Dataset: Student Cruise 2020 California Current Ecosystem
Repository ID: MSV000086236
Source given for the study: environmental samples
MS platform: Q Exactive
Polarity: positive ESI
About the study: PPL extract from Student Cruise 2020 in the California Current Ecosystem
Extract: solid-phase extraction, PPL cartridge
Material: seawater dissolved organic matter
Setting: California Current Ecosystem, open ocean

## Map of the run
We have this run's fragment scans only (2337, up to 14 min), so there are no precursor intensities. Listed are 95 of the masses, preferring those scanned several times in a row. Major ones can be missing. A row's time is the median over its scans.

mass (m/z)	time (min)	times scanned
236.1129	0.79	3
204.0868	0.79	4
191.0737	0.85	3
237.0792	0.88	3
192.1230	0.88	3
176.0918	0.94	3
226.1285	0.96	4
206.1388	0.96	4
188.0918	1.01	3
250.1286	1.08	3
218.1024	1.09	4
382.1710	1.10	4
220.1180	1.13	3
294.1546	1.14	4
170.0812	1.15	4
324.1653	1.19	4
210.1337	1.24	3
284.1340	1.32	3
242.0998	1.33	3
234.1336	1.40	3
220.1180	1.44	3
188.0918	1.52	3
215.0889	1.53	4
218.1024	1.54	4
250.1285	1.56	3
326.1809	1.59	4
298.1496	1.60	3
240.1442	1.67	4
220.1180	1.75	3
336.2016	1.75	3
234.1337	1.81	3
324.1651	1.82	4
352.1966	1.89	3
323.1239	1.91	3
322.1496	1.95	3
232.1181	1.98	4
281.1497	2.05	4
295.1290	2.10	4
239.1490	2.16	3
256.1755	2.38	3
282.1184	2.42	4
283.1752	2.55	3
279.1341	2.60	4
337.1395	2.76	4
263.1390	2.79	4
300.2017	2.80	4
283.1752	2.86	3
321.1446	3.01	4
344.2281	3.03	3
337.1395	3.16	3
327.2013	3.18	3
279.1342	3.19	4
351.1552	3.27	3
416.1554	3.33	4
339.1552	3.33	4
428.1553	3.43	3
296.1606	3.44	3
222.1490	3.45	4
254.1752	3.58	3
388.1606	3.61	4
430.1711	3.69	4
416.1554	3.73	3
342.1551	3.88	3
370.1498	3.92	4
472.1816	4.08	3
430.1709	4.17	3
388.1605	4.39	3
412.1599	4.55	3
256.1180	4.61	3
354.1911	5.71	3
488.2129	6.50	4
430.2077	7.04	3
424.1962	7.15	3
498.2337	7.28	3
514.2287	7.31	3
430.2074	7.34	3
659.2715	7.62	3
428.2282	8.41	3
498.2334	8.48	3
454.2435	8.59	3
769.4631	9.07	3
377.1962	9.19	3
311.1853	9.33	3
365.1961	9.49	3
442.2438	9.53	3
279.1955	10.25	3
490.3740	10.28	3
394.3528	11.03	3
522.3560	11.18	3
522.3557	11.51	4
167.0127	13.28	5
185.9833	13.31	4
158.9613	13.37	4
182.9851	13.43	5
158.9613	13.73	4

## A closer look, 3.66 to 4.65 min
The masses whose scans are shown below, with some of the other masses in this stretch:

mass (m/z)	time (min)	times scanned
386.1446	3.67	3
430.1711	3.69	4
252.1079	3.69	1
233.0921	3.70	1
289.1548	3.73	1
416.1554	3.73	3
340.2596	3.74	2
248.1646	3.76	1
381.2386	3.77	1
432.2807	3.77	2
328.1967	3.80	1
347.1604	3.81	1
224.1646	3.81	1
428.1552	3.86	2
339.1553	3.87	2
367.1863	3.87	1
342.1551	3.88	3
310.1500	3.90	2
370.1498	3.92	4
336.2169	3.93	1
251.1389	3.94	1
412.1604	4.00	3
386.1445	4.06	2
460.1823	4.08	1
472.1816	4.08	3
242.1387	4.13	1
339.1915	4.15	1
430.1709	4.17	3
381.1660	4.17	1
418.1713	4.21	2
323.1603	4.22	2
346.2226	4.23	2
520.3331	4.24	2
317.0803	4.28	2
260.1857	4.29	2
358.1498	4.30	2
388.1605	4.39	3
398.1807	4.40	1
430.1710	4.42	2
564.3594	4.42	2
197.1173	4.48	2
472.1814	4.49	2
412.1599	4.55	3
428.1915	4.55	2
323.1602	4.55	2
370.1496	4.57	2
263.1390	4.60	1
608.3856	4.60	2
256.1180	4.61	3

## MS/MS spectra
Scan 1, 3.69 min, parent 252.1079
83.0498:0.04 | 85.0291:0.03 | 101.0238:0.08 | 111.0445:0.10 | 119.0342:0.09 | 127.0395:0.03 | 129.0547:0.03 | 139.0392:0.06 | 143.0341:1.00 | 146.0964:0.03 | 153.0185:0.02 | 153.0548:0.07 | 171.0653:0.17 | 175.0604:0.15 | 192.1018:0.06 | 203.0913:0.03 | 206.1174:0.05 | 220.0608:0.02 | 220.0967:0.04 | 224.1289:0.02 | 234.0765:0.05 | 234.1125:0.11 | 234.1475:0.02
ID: [M+NH4]+ of C9H14O7; probably Trimethyl citrate, COC(=O)CC(O)(CC(=O)OC)C(=O)OC or a near isomer. (p = 0.71). Class: Carboxylic acids and derivatives.
Assigned peaks:
  83.0498 = C5H7O+
  101.0238 = C4H5O3+
  111.0445 = C6H7O2+
  119.0342 = C4H7O4+
  139.0392 = C7H7O3+
  143.0341 = C6H7O4+
  153.0548 = C8H9O3+
  171.0653 = C8H11O4+
  175.0604 = C7H11O5+ loss of C2H7NO2

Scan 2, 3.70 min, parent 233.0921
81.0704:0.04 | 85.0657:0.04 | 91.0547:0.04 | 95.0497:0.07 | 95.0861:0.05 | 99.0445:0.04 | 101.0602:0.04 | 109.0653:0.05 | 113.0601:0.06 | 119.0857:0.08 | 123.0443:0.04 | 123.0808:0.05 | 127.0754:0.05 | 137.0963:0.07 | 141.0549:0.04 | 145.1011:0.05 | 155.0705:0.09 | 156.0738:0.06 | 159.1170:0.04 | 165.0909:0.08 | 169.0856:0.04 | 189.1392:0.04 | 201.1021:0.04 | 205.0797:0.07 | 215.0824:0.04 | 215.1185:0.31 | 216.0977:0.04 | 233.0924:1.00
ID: Tentative composition C12H13N2O3+. (p = 0.54).
Assigned peaks:
  81.0704 = C6H9+
  85.0657 = C5H9O+
  91.0547 = C7H7+
  95.0497 = C6H7O+
  99.0445 = C5H7O2+
  101.0602 = C5H9O2+
  109.0653 = C7H9O+
  113.0601 = C6H9O2+
  119.0857 = C9H11+
  123.0443 = C7H7O2+
  123.0808 = C8H11O+
  137.0963 = C9H13O+ loss of C3N2O2
  141.0549 = C7H9O3+ loss of C5H4N2
  145.1011 = C11H13+ loss of CN2O3
  155.0705 = C8H11O3+ loss of C4H2N2
  165.0909 = C10H13O2+ loss of C2N2O
  215.0824 = C12H11N2O2+ loss of H2O
  233.0924 = C12H13N2O3+ (precursor)

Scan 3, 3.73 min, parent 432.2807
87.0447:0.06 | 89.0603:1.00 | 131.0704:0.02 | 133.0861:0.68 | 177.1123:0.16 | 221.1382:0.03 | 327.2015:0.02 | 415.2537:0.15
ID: [M+NH4]+ of C18H38O10, probably Nonaethylene glycol, OCCOCCOCCOCCOCCOCCOCCOCCOCCO. (p = 0.88). Class: Organooxygen compounds.
Assigned peaks:
  87.0447 = C4H7O2+
  89.0603 = C4H9O2+ from *CCOCCO
  133.0861 = C6H13O3+ from *CCOCCOCCO
  177.1123 = C8H17O4+ from *CCOCCOCCOCCO
Candidates for C18H38O10 [M+NH4]+, with the chance of each:
  Nonaethylene glycol, OCCOCCOCCOCCOCCOCCOCCOCCOCCO 0.88
  not listed 0.12

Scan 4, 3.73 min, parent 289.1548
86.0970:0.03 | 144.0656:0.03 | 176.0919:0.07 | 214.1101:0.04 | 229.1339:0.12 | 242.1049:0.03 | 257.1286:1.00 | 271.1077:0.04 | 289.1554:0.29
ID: Tentatively COC(=O)c1ccc(C)cc1C1=NC(C)(C(C)C)C(=O)N1 (C16H20N2O3, [M+H]+). (p = 0.62).
Assigned peaks:
  229.1339 = C14H17N2O+ loss of C2H4O2
  257.1286 = C15H17N2O2+ loss of CH4O
  289.1554 = C16H21N2O3+ (precursor)
Candidates for C16H20N2O3 [M+H]+, with the chance of each:
  COC(=O)c1ccc(C)cc1C1=NC(C)(C(C)C)C(=O)N1 0.62
  Imazamethabenz methyl (meta), COC(=O)c1cc(C)ccc1C1=NC(C)(C(C)C)C(=O)N1 0.16
  Rollipyrrole, C=CC1=C(C)C(=O)NC1(C=C1NC(=O)C(CC)=C1C)OC 0.06
  CCC1=C(C)C(=O)NC1=Cc1[nH]c(C)c(C(=O)OC)c1C 0.04
  not listed 0.12

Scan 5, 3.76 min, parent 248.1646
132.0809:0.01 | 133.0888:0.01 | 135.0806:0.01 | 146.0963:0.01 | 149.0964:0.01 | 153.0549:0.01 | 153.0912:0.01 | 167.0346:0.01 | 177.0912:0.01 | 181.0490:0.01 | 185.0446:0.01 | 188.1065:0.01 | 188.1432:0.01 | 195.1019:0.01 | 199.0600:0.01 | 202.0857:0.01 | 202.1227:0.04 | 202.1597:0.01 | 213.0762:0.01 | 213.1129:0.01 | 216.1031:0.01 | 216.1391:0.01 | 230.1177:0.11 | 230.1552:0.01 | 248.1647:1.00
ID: Ion formula C15H22NO2+; adduct and structure open.

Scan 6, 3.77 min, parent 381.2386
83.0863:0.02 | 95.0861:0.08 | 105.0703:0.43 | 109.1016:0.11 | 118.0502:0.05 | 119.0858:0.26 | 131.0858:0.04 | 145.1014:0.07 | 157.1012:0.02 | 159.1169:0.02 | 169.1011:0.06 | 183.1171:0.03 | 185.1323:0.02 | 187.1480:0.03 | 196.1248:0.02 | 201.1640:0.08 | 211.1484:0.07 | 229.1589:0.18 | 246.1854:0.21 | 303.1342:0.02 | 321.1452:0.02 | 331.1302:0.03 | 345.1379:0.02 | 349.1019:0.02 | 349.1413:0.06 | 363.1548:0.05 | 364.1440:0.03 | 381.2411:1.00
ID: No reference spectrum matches. Candidate ion formulas, none certain: C20H33N2O5+ 0.64. If right, neutral C20H32N2O5, [M+H]+. Under C20H33N2O5+: assigned ions: 246.1854 C16H24NO+, 229.1589 C16H21O+, 201.1640 C15H21+, 187.1480 C14H19+, 185.1323 C14H17+, 183.1171 C14H15+, 169.1011 C13H13+, 159.1169 C12H15+, 157.1012 C12H13+, 145.1014 C11H13+, 131.0858 C10H11+, 119.0858 C9H11+, 118.0502 C4H8NO3+, 109.1016 C8H13+, 105.0703 C8H9+, 95.0861 C7H11+, 83.0863 C6H11+.

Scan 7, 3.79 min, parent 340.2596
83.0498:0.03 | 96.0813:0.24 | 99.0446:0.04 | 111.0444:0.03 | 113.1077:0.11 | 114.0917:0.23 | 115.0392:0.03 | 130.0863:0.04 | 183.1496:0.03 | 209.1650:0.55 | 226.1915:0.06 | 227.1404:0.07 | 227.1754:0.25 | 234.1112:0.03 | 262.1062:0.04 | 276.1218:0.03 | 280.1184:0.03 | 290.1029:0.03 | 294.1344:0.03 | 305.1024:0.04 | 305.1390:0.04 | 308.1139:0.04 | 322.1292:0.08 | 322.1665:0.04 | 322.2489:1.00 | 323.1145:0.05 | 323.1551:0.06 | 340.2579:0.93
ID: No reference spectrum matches. Formula: undetermined. Mass differences fit H2O to 322.2489. Small ions: 114.0917 C6H12NO+, 113.1077 C6H13N2+, 96.0813 C6H10N+.

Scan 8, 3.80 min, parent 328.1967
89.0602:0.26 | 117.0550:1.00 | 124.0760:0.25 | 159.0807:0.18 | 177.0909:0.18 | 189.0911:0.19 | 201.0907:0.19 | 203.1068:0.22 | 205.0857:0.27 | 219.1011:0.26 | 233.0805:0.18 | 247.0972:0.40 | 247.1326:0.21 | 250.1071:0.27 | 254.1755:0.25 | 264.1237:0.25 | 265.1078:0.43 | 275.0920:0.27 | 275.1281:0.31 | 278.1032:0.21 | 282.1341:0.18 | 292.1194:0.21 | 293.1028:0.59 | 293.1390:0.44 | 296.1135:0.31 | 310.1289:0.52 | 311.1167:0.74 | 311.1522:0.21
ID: Ion formula C13H30NO8+; adduct and structure open. Some main peaks are unassigned, so the spectrum may be mixed.

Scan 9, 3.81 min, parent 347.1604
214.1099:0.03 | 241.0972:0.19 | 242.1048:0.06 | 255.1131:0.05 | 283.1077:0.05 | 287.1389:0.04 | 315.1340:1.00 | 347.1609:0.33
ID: Tentatively COc1cc(-c2nc3c(n2O)C(=O)CC(C)(C)C3)cc(OC)c1OC or a related isomer (C18H22N2O5, [M+H]+). (p = 0.52).
Assigned peaks:
  241.0972 = C14H13N2O2+
  255.1131 = C15H15N2O2+ loss of C3H8O3
  283.1077 = C16H15N2O3+
  315.1340 = C17H19N2O4+ loss of CH4O
  347.1609 = C18H23N2O5+ (precursor)

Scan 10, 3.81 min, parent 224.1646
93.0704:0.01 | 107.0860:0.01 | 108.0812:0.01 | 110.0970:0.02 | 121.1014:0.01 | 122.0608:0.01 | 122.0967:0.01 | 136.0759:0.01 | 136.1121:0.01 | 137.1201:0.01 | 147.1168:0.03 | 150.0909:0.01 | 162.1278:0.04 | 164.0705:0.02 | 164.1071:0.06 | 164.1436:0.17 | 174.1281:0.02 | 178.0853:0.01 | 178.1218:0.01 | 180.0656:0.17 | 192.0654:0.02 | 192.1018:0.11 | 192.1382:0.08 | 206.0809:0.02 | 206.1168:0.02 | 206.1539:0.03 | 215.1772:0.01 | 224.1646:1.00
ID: Tentative composition C13H22NO2+. (p = 0.88).
Assigned peaks:
  93.0704 = C7H9+
  107.0860 = C8H11+
  108.0812 = C7H10N+
  110.0970 = C7H12N+
  121.1014 = C9H13+
  122.0608 = C7H8NO+
  122.0967 = C8H12N+
  136.0759 = C8H10NO+ loss of C5H12O
  136.1121 = C9H14N+ loss of C4H8O2
  147.1168 = C11H15+ loss of C2H7NO2
  150.0909 = C9H12NO+ loss of C4H10O
  162.1278 = C11H16N+ loss of C2H6O2
  164.1071 = C10H14NO+ loss of C3H8O
  164.1436 = C11H18N+ loss of C2H4O2
  174.1281 = C12H16N+
  192.1382 = C12H18NO+ loss of CH4O
  206.1539 = C13H20NO+ loss of H2O
  224.1646 = C13H22NO2+ (precursor)

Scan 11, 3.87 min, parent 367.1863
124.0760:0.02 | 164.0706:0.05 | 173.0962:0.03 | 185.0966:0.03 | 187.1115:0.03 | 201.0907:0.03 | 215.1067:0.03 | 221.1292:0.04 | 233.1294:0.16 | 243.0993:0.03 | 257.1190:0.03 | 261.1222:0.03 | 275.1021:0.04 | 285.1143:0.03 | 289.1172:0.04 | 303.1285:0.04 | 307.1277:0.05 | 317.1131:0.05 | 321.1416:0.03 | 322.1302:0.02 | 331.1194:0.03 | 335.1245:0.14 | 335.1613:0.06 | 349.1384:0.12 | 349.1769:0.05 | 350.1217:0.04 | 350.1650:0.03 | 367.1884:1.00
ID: Tentative composition C18H27N2O6+.

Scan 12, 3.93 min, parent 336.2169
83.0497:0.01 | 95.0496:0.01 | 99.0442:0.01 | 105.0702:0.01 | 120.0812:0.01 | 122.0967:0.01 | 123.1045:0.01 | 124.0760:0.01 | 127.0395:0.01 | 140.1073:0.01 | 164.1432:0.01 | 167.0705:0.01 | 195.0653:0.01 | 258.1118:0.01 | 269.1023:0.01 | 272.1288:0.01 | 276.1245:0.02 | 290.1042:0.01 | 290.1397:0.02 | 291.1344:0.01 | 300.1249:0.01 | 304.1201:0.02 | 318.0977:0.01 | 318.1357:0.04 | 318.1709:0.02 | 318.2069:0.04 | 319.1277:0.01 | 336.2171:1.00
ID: Tentative composition C19H30NO4+. (p = 0.80).
Assigned peaks:
  83.0497 = C5H7O+
  95.0496 = C6H7O+
  99.0442 = C5H7O2+
  105.0702 = C8H9+
  120.0812 = C8H10N+
  122.0967 = C8H12N+
  124.0760 = C7H10NO+
  127.0395 = C6H7O3+
  140.1073 = C8H14NO+
  164.1432 = C11H18N+
  167.0705 = C9H11O3+
  195.0653 = C10H11O4+
  318.2069 = C19H28NO3+ loss of H2O
  336.2171 = C19H30NO4+ (precursor)

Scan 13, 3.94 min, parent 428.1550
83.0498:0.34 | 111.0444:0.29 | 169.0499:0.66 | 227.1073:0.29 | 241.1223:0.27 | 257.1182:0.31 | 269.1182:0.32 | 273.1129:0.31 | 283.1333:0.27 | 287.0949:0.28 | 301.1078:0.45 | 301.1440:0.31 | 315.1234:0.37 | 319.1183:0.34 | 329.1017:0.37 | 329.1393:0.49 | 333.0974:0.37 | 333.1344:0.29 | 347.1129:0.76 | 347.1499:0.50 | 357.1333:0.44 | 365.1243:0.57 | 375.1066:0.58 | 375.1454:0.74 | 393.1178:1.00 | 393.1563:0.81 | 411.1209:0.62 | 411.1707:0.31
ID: Likely formula C19H22O10 ([M+NH4]+, ion C19H26NO10+). (p = 0.96).
Assigned peaks:
  83.0498 = C5H7O+
  111.0444 = C6H7O2+
  169.0499 = C8H9O4+
  227.1073 = C15H15O2+
  241.1223 = C16H17O2+
  257.1182 = C16H17O3+
  269.1182 = C17H17O3+
  273.1129 = C16H17O4+
  283.1333 = C18H19O3+
  301.1078 = C17H17O5+
  301.1440 = C18H21O4+
  315.1234 = C18H19O5+
  319.1183 = C17H19O6+
  333.0974 = C17H17O7+
  333.1344 = C18H21O6+ loss of CH5NO4
  347.1129 = C18H19O7+
  365.1243 = C18H21O8+ loss of CH5NO2

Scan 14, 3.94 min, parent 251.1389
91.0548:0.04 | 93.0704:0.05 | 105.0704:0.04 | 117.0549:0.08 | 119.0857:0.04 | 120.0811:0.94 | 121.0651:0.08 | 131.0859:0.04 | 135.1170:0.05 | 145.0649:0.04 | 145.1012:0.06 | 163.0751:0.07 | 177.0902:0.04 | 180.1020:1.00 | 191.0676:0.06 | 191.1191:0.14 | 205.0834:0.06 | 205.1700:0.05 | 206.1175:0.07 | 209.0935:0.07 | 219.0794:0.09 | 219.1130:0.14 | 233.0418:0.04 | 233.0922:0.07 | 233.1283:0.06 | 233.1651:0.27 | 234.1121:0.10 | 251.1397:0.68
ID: Tentatively COC(=O)C(Cc1ccccc1)NC(=O)C(C)N or a related isomer (C13H18N2O3, [M+H]+). (p = 0.60). Class: Carboxylic acids and derivatives.
Assigned peaks:
  91.0548 = C7H7+
  93.0704 = C7H9+
  105.0704 = C8H9+
  117.0549 = C5H9O3+
  119.0857 = C9H11+
  120.0811 = C8H10N+
  121.0651 = C8H9O+
  131.0859 = C10H11+
  135.1170 = C10H15+
  145.0649 = C10H9O+
  145.1012 = C11H13+
  163.0751 = C10H11O2+ loss of C3H8N2O
  180.1020 = C10H14NO2+ loss of C3H5NO
  191.1191 = C11H15N2O+ loss of C2H4O2
  206.1175 = C12H16NO2+ loss of CH3NO
  209.0935 = C10H13N2O3+ loss of C3H6
  219.1130 = C12H15N2O2+ loss of CH4O
  233.1283 = C13H17N2O2+ loss of H2O
  251.1397 = C13H19N2O3+ (precursor)

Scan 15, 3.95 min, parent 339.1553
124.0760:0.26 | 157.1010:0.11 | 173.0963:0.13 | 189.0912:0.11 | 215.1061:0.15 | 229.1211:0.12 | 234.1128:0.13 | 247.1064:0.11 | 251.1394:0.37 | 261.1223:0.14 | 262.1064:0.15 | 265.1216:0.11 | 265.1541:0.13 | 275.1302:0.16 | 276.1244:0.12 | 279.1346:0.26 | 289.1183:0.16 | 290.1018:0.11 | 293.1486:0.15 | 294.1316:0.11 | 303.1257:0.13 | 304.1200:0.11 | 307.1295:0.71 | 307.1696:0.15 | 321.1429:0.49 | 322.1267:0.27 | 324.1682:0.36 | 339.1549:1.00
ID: Tentative composition C16H23N2O6+. This scan alone may not settle the call.

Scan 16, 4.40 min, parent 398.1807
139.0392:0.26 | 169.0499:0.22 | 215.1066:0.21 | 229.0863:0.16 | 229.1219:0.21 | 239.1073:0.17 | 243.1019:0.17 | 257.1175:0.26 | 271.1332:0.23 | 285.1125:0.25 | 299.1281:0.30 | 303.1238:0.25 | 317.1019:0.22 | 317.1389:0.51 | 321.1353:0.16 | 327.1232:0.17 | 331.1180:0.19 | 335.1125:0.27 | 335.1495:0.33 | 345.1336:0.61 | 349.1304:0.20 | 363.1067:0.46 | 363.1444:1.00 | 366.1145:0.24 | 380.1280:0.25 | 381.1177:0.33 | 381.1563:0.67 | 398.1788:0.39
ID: Likely formula C19H24O8 ([M+NH4]+, ion C19H28NO8+). (p = 0.95).
Assigned peaks:
  139.0392 = C7H7O3+
  169.0499 = C8H9O4+
  215.1066 = C14H15O2+
  239.1073 = C16H15O2+
  257.1175 = C16H17O3+
  271.1332 = C17H19O3+
  285.1125 = C17H17O4+
  299.1281 = C18H19O4+
  303.1238 = C17H19O5+
  317.1389 = C18H21O5+
  321.1353 = C17H21O6+ loss of C2H7NO2
  327.1232 = C19H19O5+
  331.1180 = C18H19O6+
  335.1495 = C18H23O6+ loss of CH5NO2
  345.1336 = C19H21O6+ loss of 2 H2O + NH3
  349.1304 = C18H21O7+
  363.1444 = C19H23O7+ loss of H2O + NH3
  381.1563 = C19H25O8+ loss of NH3
  398.1788 = C19H28NO8+ (precursor)

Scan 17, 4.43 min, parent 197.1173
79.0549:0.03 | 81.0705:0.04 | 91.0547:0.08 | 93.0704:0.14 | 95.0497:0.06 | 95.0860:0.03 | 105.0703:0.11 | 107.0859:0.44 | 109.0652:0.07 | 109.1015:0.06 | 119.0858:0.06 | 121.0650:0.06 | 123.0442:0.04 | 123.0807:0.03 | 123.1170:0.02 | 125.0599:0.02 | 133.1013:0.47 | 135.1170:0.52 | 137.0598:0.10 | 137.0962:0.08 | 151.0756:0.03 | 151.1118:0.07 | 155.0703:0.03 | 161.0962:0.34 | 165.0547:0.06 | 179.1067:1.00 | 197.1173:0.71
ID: Level 2: Loliolide | C11H16O3 | [M+H]+ | CC1(C)CC(O)CC2(C)OC(=O)C=C12. (Organoheterocyclic compounds > Benzofurans).
Assigned peaks:
  79.0549 = C6H7+
  81.0705 = C6H9+
  91.0547 = C7H7+
  93.0704 = C7H9+
  95.0497 = C6H7O+
  95.0860 = C7H11+
  105.0703 = C8H9+ loss of C3H8O3
  107.0859 = C8H11+ loss of C3H6O3
  109.0652 = C7H9O+ loss of C4H8O2
  109.1015 = C8H13+ loss of C3H4O3
  119.0858 = C9H11+ loss of C2H6O3
  121.0650 = C8H9O+ loss of C3H8O2
  123.0442 = C7H7O2+ loss of C4H10O
  123.0807 = C8H11O+ loss of C3H6O2
  123.1170 = C9H15+ loss of C2H2O3
  133.1013 = C10H13+ loss of CH2O2 + H2O
  135.1170 = C10H15+ loss of CH2O3
  137.0598 = C8H9O2+ loss of C3H8O
  137.0962 = C9H13O+ loss of C2H4O2
  151.0756 = C9H11O2+ loss of C2H6O
  151.1118 = C10H15O+ loss of CH2O2
  161.0962 = C11H13O+ loss of 2 H2O
  179.1067 = C11H15O2+ loss of H2O
  197.1173 = C11H17O3+ (precursor)

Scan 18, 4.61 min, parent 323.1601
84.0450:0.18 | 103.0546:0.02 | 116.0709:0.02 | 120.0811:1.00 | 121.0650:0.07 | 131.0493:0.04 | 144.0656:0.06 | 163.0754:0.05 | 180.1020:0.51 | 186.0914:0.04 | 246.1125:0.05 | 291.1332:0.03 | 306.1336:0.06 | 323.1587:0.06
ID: Likely formula C16H22N2O5 ([M+H]+, ion C16H23N2O5+). (p = 1.00). Class: Carboxylic acids and derivatives.
Assigned peaks:
  84.0450 = C4H6NO+
  120.0811 = C8H10N+
  121.0650 = C8H9O+
  131.0493 = C9H7O+
  144.0656 = C6H10NO3+
  163.0754 = C10H11O2+
  180.1020 = C10H14NO2+
  186.0914 = C12H12NO+
  246.1125 = C14H16NO3+ loss of C2H7NO2
  323.1587 = C16H23N2O5+ (precursor)
Candidates for C16H22N2O5 [M+H]+, with the chance of each:
  COC(=O)C(N)CCC(=O)NC(Cc1ccccc1)C(=O)OC (in silico) 0.19
  not listed 0.81

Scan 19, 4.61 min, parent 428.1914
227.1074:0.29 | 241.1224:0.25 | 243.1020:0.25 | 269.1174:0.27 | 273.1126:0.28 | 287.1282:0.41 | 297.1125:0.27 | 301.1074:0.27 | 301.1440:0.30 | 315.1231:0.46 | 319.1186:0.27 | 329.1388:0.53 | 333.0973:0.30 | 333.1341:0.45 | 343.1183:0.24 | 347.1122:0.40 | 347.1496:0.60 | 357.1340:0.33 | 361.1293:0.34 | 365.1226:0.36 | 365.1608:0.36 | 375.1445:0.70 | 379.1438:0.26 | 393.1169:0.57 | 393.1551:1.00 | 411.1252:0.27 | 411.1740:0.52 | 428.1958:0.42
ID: Likely formula C20H26O9 ([M+NH4]+, ion C20H30NO9+). (p = 0.99).
Assigned peaks:
  227.1074 = C15H15O2+
  269.1174 = C17H17O3+
  287.1282 = C17H19O4+
  297.1125 = C18H17O4+
  301.1074 = C17H17O5+
  301.1440 = C18H21O4+
  315.1231 = C18H19O5+
  319.1186 = C17H19O6+
  329.1388 = C19H21O5+
  333.0973 = C17H17O7+
  333.1341 = C18H21O6+
  343.1183 = C19H19O6+
  347.1496 = C19H23O6+
  357.1340 = C20H21O6+
  361.1293 = C19H21O7+
  365.1608 = C19H25O7+ loss of CH5NO2
  375.1445 = C20H23O7+ loss of 2 H2O + NH3
  393.1551 = C20H25O8+ loss of H2O + NH3
  428.1958 = C20H30NO9+ (precursor)

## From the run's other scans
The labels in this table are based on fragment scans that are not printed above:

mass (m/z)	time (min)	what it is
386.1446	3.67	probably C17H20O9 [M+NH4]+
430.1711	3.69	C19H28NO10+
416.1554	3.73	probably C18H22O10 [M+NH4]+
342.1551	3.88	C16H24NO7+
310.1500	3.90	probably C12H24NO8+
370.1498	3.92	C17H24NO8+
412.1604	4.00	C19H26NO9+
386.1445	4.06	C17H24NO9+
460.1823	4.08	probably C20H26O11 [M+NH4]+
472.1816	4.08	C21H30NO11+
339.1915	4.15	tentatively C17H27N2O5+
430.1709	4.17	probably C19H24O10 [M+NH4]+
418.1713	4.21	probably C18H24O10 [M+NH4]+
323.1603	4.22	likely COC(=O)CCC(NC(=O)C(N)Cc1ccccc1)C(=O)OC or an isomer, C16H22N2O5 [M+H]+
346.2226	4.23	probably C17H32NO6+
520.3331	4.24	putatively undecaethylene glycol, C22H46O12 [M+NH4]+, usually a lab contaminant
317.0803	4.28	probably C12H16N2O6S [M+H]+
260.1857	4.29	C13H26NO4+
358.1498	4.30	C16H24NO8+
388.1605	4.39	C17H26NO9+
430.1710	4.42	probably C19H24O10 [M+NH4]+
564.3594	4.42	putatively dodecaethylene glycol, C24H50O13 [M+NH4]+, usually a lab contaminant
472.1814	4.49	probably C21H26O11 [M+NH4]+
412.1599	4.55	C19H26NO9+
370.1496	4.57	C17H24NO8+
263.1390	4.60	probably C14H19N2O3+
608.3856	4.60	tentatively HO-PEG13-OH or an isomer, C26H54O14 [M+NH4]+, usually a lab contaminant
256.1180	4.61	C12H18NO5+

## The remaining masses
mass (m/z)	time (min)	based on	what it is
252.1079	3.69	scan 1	likely Trimethyl citrate or an isomer, C9H14O7 [M+NH4]+
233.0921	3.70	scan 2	tentatively C12H13N2O3+
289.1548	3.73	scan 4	tentatively COC(=O)c1ccc(C)cc1C1=NC(C)(C(C)C)C(=O)N1, C16H20N2O3 [M+H]+
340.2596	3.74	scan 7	unassigned
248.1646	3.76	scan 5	probably C15H22NO2+
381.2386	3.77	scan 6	unassigned
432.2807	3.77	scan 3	likely Nonaethylene glycol, C18H38O10 [M+NH4]+, usually a lab contaminant
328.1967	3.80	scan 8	probably C13H30NO8+ (the spectrum may be mixed)
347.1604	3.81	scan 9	tentatively COc1cc(-c2nc3c(n2O)C(=O)CC(C)(C)C3)cc(OC)c1OC or an isomer, C18H22N2O5 [M+H]+
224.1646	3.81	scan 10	tentatively C13H22NO2+
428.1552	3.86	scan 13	probably C19H22O10 [M+NH4]+
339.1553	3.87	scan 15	tentatively C16H23N2O6+
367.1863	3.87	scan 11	tentatively C18H27N2O6+
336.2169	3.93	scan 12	tentatively C19H30NO4+
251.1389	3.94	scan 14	tentatively COC(=O)C(Cc1ccccc1)NC(=O)C(C)N or an isomer, C13H18N2O3 [M+H]+
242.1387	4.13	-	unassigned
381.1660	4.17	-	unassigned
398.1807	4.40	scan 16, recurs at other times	probably C19H24O8 [M+NH4]+ (perhaps background, or a peak's tail)
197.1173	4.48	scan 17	putatively Loliolide, C11H16O3 [M+H]+
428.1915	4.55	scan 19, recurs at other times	probably C20H26O9 [M+NH4]+ (perhaps background, or a peak's tail)
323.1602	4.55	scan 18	probably C16H22N2O5 [M+H]+